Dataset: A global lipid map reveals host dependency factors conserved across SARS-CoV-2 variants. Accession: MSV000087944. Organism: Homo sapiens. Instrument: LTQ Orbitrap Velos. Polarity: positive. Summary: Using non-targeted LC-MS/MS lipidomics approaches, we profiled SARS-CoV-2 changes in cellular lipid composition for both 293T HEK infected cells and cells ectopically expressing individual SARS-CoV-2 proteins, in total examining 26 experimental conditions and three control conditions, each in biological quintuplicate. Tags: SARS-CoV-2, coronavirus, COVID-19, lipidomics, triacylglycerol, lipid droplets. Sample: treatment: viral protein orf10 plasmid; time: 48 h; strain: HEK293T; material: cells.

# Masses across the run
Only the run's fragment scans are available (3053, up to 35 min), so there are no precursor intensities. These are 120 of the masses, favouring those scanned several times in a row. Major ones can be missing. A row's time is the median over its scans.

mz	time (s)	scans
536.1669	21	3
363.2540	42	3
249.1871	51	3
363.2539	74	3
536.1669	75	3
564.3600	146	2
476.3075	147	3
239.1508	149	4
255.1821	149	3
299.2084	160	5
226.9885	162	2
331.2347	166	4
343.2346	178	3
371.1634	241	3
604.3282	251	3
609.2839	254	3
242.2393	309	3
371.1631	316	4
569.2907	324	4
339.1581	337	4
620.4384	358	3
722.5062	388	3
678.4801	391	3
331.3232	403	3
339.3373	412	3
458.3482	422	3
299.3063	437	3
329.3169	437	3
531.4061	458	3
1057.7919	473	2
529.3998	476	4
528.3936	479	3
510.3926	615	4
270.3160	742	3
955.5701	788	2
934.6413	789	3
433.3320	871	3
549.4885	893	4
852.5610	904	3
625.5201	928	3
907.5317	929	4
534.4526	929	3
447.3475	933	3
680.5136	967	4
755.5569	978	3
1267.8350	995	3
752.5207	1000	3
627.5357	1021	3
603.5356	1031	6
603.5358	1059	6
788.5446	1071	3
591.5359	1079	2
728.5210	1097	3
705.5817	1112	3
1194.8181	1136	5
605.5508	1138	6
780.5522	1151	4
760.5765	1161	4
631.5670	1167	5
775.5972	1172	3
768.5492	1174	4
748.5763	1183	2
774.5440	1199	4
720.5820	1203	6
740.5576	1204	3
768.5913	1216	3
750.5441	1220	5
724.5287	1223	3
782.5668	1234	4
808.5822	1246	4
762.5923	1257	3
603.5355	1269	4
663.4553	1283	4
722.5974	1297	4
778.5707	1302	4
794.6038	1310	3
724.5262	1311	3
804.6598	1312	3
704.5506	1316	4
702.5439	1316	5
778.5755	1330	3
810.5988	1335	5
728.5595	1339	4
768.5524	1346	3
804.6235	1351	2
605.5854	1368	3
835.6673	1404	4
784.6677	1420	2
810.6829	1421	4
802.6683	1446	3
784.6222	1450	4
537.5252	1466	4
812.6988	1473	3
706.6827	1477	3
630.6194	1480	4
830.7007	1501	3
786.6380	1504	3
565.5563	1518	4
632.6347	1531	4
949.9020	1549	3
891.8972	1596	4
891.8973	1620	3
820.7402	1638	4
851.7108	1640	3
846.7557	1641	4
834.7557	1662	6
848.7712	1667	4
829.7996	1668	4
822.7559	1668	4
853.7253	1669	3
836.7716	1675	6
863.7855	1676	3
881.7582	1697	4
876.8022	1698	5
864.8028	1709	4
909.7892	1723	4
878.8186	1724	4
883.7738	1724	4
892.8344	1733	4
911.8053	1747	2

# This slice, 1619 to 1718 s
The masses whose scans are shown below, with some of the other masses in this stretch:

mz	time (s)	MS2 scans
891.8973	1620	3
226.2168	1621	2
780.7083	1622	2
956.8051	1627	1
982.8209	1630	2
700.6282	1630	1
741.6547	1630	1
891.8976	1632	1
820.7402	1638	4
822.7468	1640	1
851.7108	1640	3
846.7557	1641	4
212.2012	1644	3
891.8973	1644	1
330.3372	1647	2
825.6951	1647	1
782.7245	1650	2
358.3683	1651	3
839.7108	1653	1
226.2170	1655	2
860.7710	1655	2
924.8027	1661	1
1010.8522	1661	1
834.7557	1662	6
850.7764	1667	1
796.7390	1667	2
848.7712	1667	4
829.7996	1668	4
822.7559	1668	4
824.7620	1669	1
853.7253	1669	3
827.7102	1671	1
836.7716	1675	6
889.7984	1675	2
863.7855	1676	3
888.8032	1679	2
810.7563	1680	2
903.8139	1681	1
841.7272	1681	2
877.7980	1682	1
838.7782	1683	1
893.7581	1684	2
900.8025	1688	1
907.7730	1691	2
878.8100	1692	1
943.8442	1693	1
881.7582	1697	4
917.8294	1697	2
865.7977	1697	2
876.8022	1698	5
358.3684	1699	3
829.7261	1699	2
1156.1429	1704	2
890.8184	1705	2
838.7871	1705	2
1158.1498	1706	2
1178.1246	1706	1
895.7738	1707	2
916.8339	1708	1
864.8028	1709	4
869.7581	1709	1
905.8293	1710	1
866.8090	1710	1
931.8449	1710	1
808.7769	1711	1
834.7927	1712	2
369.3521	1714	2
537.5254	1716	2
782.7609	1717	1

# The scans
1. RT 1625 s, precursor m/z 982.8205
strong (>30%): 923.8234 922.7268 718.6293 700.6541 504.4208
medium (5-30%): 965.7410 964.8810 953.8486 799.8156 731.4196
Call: Tentatively the lipid PC 50:2 (C58H112NO8P, [M+H]+). Another ion of the same compound would help confirm this. (p = 0.84).
Peak assignments: 504.4208: C35H54NO+ | 718.6293: C45H85NO3P+ | 923.8234: C57H112O6P+

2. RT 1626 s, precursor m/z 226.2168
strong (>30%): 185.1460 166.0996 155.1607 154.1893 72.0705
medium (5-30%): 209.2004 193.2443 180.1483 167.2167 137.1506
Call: Best ion formula, uncertain: C14H28NO+. This scan alone may not settle the call. Much of the strong signal is not assigned to this ion.

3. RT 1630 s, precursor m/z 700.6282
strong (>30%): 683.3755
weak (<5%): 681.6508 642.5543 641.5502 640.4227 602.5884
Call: Best ion formula, uncertain: C42H86NO4S+. This scan alone may not settle the call. Much of the strong signal is not assigned to this ion.

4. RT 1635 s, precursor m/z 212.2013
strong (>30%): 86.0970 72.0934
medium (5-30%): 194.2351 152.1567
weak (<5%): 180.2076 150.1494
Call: Best ion formula, uncertain: C13H26NO+. This scan alone may not settle the call. (p = 0.85).
Peak assignments: 86.0970: C5H12N+

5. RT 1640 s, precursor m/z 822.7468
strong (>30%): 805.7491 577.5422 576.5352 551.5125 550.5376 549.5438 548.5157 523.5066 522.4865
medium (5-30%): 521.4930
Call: Best ion formula, uncertain: C51H98NO6+. The selected precursor is its M+2 isotope peak.

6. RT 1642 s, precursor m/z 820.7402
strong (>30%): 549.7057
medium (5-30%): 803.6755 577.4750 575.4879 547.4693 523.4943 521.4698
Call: Best ion formula, uncertain: C51H98NO6+. Much of the strong signal is not assigned to this ion.

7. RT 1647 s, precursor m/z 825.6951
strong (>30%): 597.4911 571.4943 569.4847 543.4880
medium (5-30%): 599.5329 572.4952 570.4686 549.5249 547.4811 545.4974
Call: Composition C51H94NaO6+; not identified further. This scan alone may not settle the call.

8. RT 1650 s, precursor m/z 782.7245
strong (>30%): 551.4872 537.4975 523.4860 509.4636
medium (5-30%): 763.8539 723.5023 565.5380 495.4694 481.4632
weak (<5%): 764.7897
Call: Composition C48H96NO6+; not identified further.

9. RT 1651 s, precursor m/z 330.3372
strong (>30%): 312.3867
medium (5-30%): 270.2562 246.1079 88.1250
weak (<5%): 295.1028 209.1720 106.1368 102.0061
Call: Best ion formula, uncertain: C20H44NO2+. Much of the strong signal is not assigned to this ion.

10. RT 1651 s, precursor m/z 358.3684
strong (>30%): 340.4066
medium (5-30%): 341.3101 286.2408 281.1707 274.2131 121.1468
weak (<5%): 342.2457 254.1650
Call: Best ion formula, uncertain: C22H48NO2+.

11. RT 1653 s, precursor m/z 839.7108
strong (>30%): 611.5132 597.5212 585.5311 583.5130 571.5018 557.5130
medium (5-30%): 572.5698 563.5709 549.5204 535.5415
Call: Composition C52H96NaO6+; not identified further. Another ion of the same compound would help confirm this.

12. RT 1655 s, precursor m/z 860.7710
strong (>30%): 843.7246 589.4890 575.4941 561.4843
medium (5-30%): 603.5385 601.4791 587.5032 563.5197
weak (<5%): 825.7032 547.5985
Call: Composition C54H102NO6+; not identified further.

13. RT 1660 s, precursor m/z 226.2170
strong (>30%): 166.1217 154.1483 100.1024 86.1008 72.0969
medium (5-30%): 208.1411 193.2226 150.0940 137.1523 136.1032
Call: Best ion formula, uncertain: C14H28NO+. This scan alone may not settle the call. Much of the strong signal is not assigned to this ion.

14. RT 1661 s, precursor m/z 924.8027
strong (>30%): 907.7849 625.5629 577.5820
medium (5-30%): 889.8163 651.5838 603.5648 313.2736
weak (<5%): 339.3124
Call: Composition C59H106NO6+; not identified further. This scan alone may not settle the call.

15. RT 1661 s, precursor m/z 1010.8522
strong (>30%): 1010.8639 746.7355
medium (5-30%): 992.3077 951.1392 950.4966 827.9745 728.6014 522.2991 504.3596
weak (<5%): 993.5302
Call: Best ion formula, uncertain: C60H117NO8P+.

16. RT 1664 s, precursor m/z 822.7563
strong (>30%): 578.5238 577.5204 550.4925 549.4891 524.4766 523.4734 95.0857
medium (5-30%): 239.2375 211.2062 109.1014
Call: triacylglycerol; TG 48:1; C51H96O6; [M+NH4]+.
Peak assignments: 95.0857: C7H11+ | 109.1014: C8H13+ | 211.2062: C14H27O+ | 239.2375: C16H31O+ | 523.4734: C33H63O4+ | 549.4891: C35H65O4+ | 577.5204: C37H69O4+

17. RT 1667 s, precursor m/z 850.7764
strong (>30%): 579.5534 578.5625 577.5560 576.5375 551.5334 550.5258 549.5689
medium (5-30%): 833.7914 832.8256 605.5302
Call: Best ion formula, uncertain: C53H102NO6+. The selected precursor is its M+2 isotope peak.

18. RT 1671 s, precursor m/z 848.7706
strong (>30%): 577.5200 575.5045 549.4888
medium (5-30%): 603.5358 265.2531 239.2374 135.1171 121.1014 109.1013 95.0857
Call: triacylglycerol; TG 50:2; C53H98O6; [M+NH4]+. Only the total of carbons and double bonds is known.
Peak assignments: 95.0857: C7H11+ | 109.1013: C8H13+ | 121.1014: C9H13+ | 135.1171: C10H15+ | 239.2374: C16H31O+ | 265.2531: C18H33O+ | 549.4888: C35H65O4+ | 575.5045: C37H67O4+ | 577.5200: C37H69O4+ | 603.5358: C39H71O4+

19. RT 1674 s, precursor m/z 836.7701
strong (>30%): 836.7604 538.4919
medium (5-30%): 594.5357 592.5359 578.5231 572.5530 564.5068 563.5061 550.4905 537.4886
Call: [M+NH4]+ of TG 49:1, C52H98O6 (rule-based lipid annotation).
Peak assignments: 537.4886: C34H65O4+ | 563.5061: C36H67O4+ | 572.5530: C39H72O2+•

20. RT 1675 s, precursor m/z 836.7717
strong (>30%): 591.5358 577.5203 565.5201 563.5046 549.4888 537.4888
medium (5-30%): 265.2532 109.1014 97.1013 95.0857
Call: triacylglycerol; TG 49:1; C52H98O6; [M+NH4]+.
Peak assignments: 95.0857: C7H11+ | 97.1013: C7H13+ | 109.1014: C8H13+ | 265.2532: C18H33O+ | 537.4888: C34H65O4+ | 549.4888: C35H65O4+ | 563.5046: C36H67O4+ | 565.5201: C36H69O4+ | 577.5203: C37H69O4+ | 591.5358: C38H71O4+

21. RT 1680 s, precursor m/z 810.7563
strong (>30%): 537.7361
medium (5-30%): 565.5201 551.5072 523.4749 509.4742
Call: Lipid: TG 47:0 (C50H96O6, [M+NH4]+).
Peak assignments: 523.4749: C33H63O4+ | 565.5201: C36H69O4+

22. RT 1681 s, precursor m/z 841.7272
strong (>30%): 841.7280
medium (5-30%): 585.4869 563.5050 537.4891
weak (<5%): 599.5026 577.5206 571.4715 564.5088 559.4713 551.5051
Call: Likely formula C52H98O6 ([M+Na]+, ion C52H98NaO6+). (p = 0.94). Class: Glycerolipids.
Peak assignments: 537.4891: C34H65O4+ | 551.5051: C35H67O4+ | 563.5050: C36H67O4+ | 571.4715: C35H64NaO4+ | 577.5206: C37H69O4+ | 585.4869: C36H66NaO4+ | 599.5026: C37H68NaO4+ | 841.7280: C52H98NaO6+ (precursor)

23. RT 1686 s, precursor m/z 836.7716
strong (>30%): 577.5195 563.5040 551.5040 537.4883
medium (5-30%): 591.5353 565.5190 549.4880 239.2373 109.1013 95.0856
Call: Lipid: TG 49:1 (C52H98O6, [M+NH4]+).
Peak assignments: 95.0856: C7H11+ | 109.1013: C8H13+ | 239.2373: C16H31O+ | 537.4883: C34H65O4+ | 549.4880: C35H65O4+ | 551.5040: C35H67O4+ | 563.5040: C36H67O4+ | 565.5190: C36H69O4+ | 577.5195: C37H69O4+ | 591.5353: C38H71O4+

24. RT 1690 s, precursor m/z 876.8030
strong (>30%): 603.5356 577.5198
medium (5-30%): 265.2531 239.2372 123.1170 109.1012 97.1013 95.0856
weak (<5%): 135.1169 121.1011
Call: Level 3: TG 52:2 | C55H102O6 | [M+NH4]+.
Peak assignments: 95.0856: C7H11+ | 97.1013: C7H13+ | 109.1012: C8H13+ | 121.1011: C9H13+ | 123.1170: C9H15+ | 135.1169: C10H15+ | 239.2372: C16H31O+ | 265.2531: C18H33O+ | 577.5198: C37H69O4+ | 603.5356: C39H71O4+

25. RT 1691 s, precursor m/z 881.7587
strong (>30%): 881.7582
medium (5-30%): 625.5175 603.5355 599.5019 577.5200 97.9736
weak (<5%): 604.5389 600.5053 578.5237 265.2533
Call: Appears at about the same time as scan 24, and the two masses fit one molecule, C55H102O6, as [M+NH4]+ there and [M+Na]+ here. So this ion is probably C55H102NaO6+.
Peak assignments: 265.2533: C18H33O+ | 577.5200: C37H69O4+ | 599.5019: C37H68NaO4+ | 625.5175: C39H70NaO4+ | 881.7582: C55H102NaO6+ (precursor)

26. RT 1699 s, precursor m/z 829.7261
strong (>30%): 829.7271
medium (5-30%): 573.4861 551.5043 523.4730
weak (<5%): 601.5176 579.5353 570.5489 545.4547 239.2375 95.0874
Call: Best ion formula, uncertain: C51H98NaO6+.
Peak assignments: 239.2375: C16H31O+ | 523.4730: C33H63O4+ | 545.4547: C33H62NaO4+ | 551.5043: C35H67O4+ | 573.4861: C35H66NaO4+ | 601.5176: C37H70NaO4+ | 829.7271: C51H98NaO6+ (precursor)

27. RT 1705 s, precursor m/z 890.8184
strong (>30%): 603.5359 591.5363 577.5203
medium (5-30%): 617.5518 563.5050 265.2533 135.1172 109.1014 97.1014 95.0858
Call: triacylglycerol; TG 53:2; C56H104O6; [M+NH4]+.
Peak assignments: 95.0858: C7H11+ | 97.1014: C7H13+ | 109.1014: C8H13+ | 135.1172: C10H15+ | 265.2533: C18H33O+ | 563.5050: C36H67O4+ | 577.5203: C37H69O4+ | 591.5363: C38H71O4+ | 603.5359: C39H71O4+ | 617.5518: C40H73O4+

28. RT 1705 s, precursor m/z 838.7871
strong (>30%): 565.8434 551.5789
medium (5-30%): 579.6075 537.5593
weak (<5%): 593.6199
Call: Best ion formula, uncertain: C52H104NO6+. Much of the strong signal is not assigned to this ion.

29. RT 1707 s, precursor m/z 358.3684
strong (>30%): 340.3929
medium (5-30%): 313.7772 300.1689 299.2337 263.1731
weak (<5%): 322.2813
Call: Composition C22H48NO2+; not identified further.

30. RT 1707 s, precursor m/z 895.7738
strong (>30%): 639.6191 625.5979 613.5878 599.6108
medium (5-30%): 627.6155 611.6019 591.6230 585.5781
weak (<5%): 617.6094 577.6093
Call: Elutes with scan 27, and together they fit one molecule, C56H104O6, as [M+NH4]+ there and [M+Na]+ here. That would make the ion C56H104NaO6+.

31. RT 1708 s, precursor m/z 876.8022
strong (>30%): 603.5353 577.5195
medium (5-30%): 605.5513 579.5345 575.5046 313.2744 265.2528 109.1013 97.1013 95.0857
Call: Lipid: TG 52:2 (C55H102O6, [M+NH4]+).
Peak assignments: 95.0857: C7H11+ | 97.1013: C7H13+ | 109.1013: C8H13+ | 265.2528: C18H33O+ | 313.2744: C19H37O3+ | 575.5046: C37H67O4+ | 577.5195: C37H69O4+ | 579.5345: C37H71O4+ | 603.5353: C39H71O4+ | 605.5513: C39H73O4+

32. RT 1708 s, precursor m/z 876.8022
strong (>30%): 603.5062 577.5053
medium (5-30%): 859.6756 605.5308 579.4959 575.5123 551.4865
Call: Composition C55H106NO6+; not identified further. (p = 0.96). Class: Glycerolipids. This scan alone may not settle the call.
Peak assignments: 577.5053: C36H67NO4+•

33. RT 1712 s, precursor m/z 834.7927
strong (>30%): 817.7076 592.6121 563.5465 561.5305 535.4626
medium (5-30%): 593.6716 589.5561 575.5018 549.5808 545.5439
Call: Best ion formula, uncertain: C53H104NO5+.

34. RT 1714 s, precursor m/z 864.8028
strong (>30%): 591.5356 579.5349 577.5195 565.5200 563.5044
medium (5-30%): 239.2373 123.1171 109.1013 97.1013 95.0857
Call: triacylglycerol; TG 51:1; C54H102O6; [M+NH4]+.
Peak assignments: 95.0857: C7H11+ | 97.1013: C7H13+ | 109.1013: C8H13+ | 123.1171: C9H15+ | 239.2373: C16H31O+ | 563.5044: C36H67O4+ | 565.5200: C36H69O4+ | 577.5195: C37H69O4+ | 579.5349: C37H71O4+ | 591.5356: C38H71O4+

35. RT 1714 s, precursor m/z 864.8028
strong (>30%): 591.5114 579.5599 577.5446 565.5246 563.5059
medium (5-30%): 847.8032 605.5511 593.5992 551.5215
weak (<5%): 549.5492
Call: Composition C54H106NO6+; not identified further. (p = 1.00).
Peak assignments: 563.5059: C36H67O4+ | 605.5511: C39H73O4+

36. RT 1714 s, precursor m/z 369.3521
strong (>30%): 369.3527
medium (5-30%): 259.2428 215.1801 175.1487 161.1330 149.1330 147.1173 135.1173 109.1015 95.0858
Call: Composition C27H45+; not identified further. (p = 1.00). Class: Steroids and steroid derivatives.
Peak assignments: 95.0858: C7H11+ | 109.1015: C8H13+ | 135.1173: C10H15+ | 147.1173: C11H15+ | 149.1330: C11H17+ | 161.1330: C12H17+ | 175.1487: C13H19+ | 215.1801: C16H23+ | 259.2428: C19H31+ | 369.3527: C27H45+ (precursor)

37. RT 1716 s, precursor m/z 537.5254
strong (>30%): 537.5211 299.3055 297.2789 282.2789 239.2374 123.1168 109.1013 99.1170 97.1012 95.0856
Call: Fragments with one fitting formula: 123.1168 C9H15+, 109.1013 C8H13+, 99.1170 C7H15+, 97.1012 C7H13+, 95.0856 C7H11+. No confident formula. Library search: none.

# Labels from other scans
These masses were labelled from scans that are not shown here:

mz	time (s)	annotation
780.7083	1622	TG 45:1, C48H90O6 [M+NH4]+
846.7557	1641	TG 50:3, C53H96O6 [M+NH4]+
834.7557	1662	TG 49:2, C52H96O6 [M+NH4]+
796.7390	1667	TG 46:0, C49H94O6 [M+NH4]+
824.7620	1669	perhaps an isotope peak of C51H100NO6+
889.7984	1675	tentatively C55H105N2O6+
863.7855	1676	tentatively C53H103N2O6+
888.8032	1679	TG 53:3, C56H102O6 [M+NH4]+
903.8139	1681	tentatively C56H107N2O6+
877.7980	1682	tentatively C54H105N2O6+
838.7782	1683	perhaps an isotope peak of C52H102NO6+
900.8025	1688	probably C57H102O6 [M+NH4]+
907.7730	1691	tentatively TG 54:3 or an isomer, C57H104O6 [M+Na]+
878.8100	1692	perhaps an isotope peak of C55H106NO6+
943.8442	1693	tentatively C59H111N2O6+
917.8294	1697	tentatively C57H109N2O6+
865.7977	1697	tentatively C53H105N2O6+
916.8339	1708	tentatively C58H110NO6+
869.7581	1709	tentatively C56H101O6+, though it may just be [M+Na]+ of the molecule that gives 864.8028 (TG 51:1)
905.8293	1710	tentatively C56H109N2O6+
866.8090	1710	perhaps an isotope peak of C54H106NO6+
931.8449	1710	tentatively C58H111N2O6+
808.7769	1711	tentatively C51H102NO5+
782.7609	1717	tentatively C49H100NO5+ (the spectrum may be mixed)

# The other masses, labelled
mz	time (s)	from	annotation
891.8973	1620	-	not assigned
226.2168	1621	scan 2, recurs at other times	tentatively C14H28NO+ (the spectrum may be mixed) (perhaps background, or a peak's tail)
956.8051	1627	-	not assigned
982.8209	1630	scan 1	tentatively PC 50:2, C58H112NO8P [M+H]+
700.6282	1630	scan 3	tentatively C42H86NO4S+ (the spectrum may be mixed)
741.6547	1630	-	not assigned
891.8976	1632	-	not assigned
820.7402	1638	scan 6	tentatively C51H98NO6+ (the spectrum may be mixed)
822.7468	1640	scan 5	perhaps an isotope peak of C51H98NO6+
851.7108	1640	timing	probably [M+Na]+ of the molecule that gives 846.7557 (TG 50:3)
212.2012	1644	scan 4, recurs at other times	tentatively C13H26NO+ (perhaps background, or a peak's tail)
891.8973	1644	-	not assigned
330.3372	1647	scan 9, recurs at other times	tentatively C20H44NO2+ (the spectrum may be mixed) (perhaps background, or a peak's tail)
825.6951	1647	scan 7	probably C51H94NaO6+
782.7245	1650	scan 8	probably C48H96NO6+
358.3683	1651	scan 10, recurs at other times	tentatively C22H48NO2+ (perhaps background, or a peak's tail)
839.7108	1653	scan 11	probably C52H96NaO6+
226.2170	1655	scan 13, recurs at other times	tentatively C14H28NO+ (the spectrum may be mixed) (perhaps background, or a peak's tail)
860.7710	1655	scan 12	probably C54H102NO6+
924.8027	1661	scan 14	probably C59H106NO6+
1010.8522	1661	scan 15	tentatively C60H117NO8P+
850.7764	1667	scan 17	perhaps an isotope peak of C53H102NO6+
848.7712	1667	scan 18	TG 50:2, C53H98O6 [M+NH4]+
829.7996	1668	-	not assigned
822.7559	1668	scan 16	TG 48:1, C51H96O6 [M+NH4]+
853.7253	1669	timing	probably [M+Na]+ of the molecule that gives 848.7712 (TG 50:2)
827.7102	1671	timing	probably [M+Na]+ of the molecule that gives 822.7559 (TG 48:1)
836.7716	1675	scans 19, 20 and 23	TG 49:1, C52H98O6 [M+NH4]+
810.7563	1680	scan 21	TG 47:0, C50H96O6 [M+NH4]+
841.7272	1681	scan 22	probably C52H98O6 [M+Na]+
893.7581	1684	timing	probably [M+Na]+ of the molecule that gives 888.8032 (TG 53:3)
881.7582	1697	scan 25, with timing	probably [M+Na]+ of the molecule that gives 876.8022 (TG 52:2)
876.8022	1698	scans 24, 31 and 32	TG 52:2, C55H102O6 [M+NH4]+
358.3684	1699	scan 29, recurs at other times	probably C22H48NO2+ (perhaps background, or a peak's tail)
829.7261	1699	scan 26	tentatively C51H98NaO6+
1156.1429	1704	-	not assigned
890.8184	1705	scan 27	TG 53:2, C56H104O6 [M+NH4]+
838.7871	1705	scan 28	tentatively C52H104NO6+ (the spectrum may be mixed)
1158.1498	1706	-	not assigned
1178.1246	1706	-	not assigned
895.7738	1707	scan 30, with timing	probably [M+Na]+ of the molecule that gives 890.8184 (TG 53:2)
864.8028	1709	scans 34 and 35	TG 51:1, C54H102O6 [M+NH4]+
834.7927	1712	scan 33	tentatively C53H104NO5+
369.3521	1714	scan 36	C27H45+
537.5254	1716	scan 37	not assigned

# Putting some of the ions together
- At 1641 s, 2 masses probably come from one molecule, TG 50:3 (C53H96O6): 846.7557 [M+NH4]+ and 851.7108 [M+Na]+.
- At 1667 s, 2 masses probably come from one molecule, TG 50:2 (C53H98O6): 848.7712 [M+NH4]+ and 853.7253 [M+Na]+.
- At 1668 s, 2 masses probably come from one molecule, TG 48:1 (C51H96O6): 822.7559 [M+NH4]+ and 827.7102 [M+Na]+.
- At 1679 s, 2 masses probably come from one molecule, TG 53:3 (C56H102O6): 888.8032 [M+NH4]+ and 893.7581 [M+Na]+.
- At 1698 s, 2 masses probably come from one molecule, TG 52:2 (C55H102O6): 876.8022 [M+NH4]+ and 881.7582 [M+Na]+.
- At 1705 s, 2 masses probably come from one molecule, TG 53:2 (C56H104O6): 890.8184 [M+NH4]+ and 895.7738 [M+Na]+.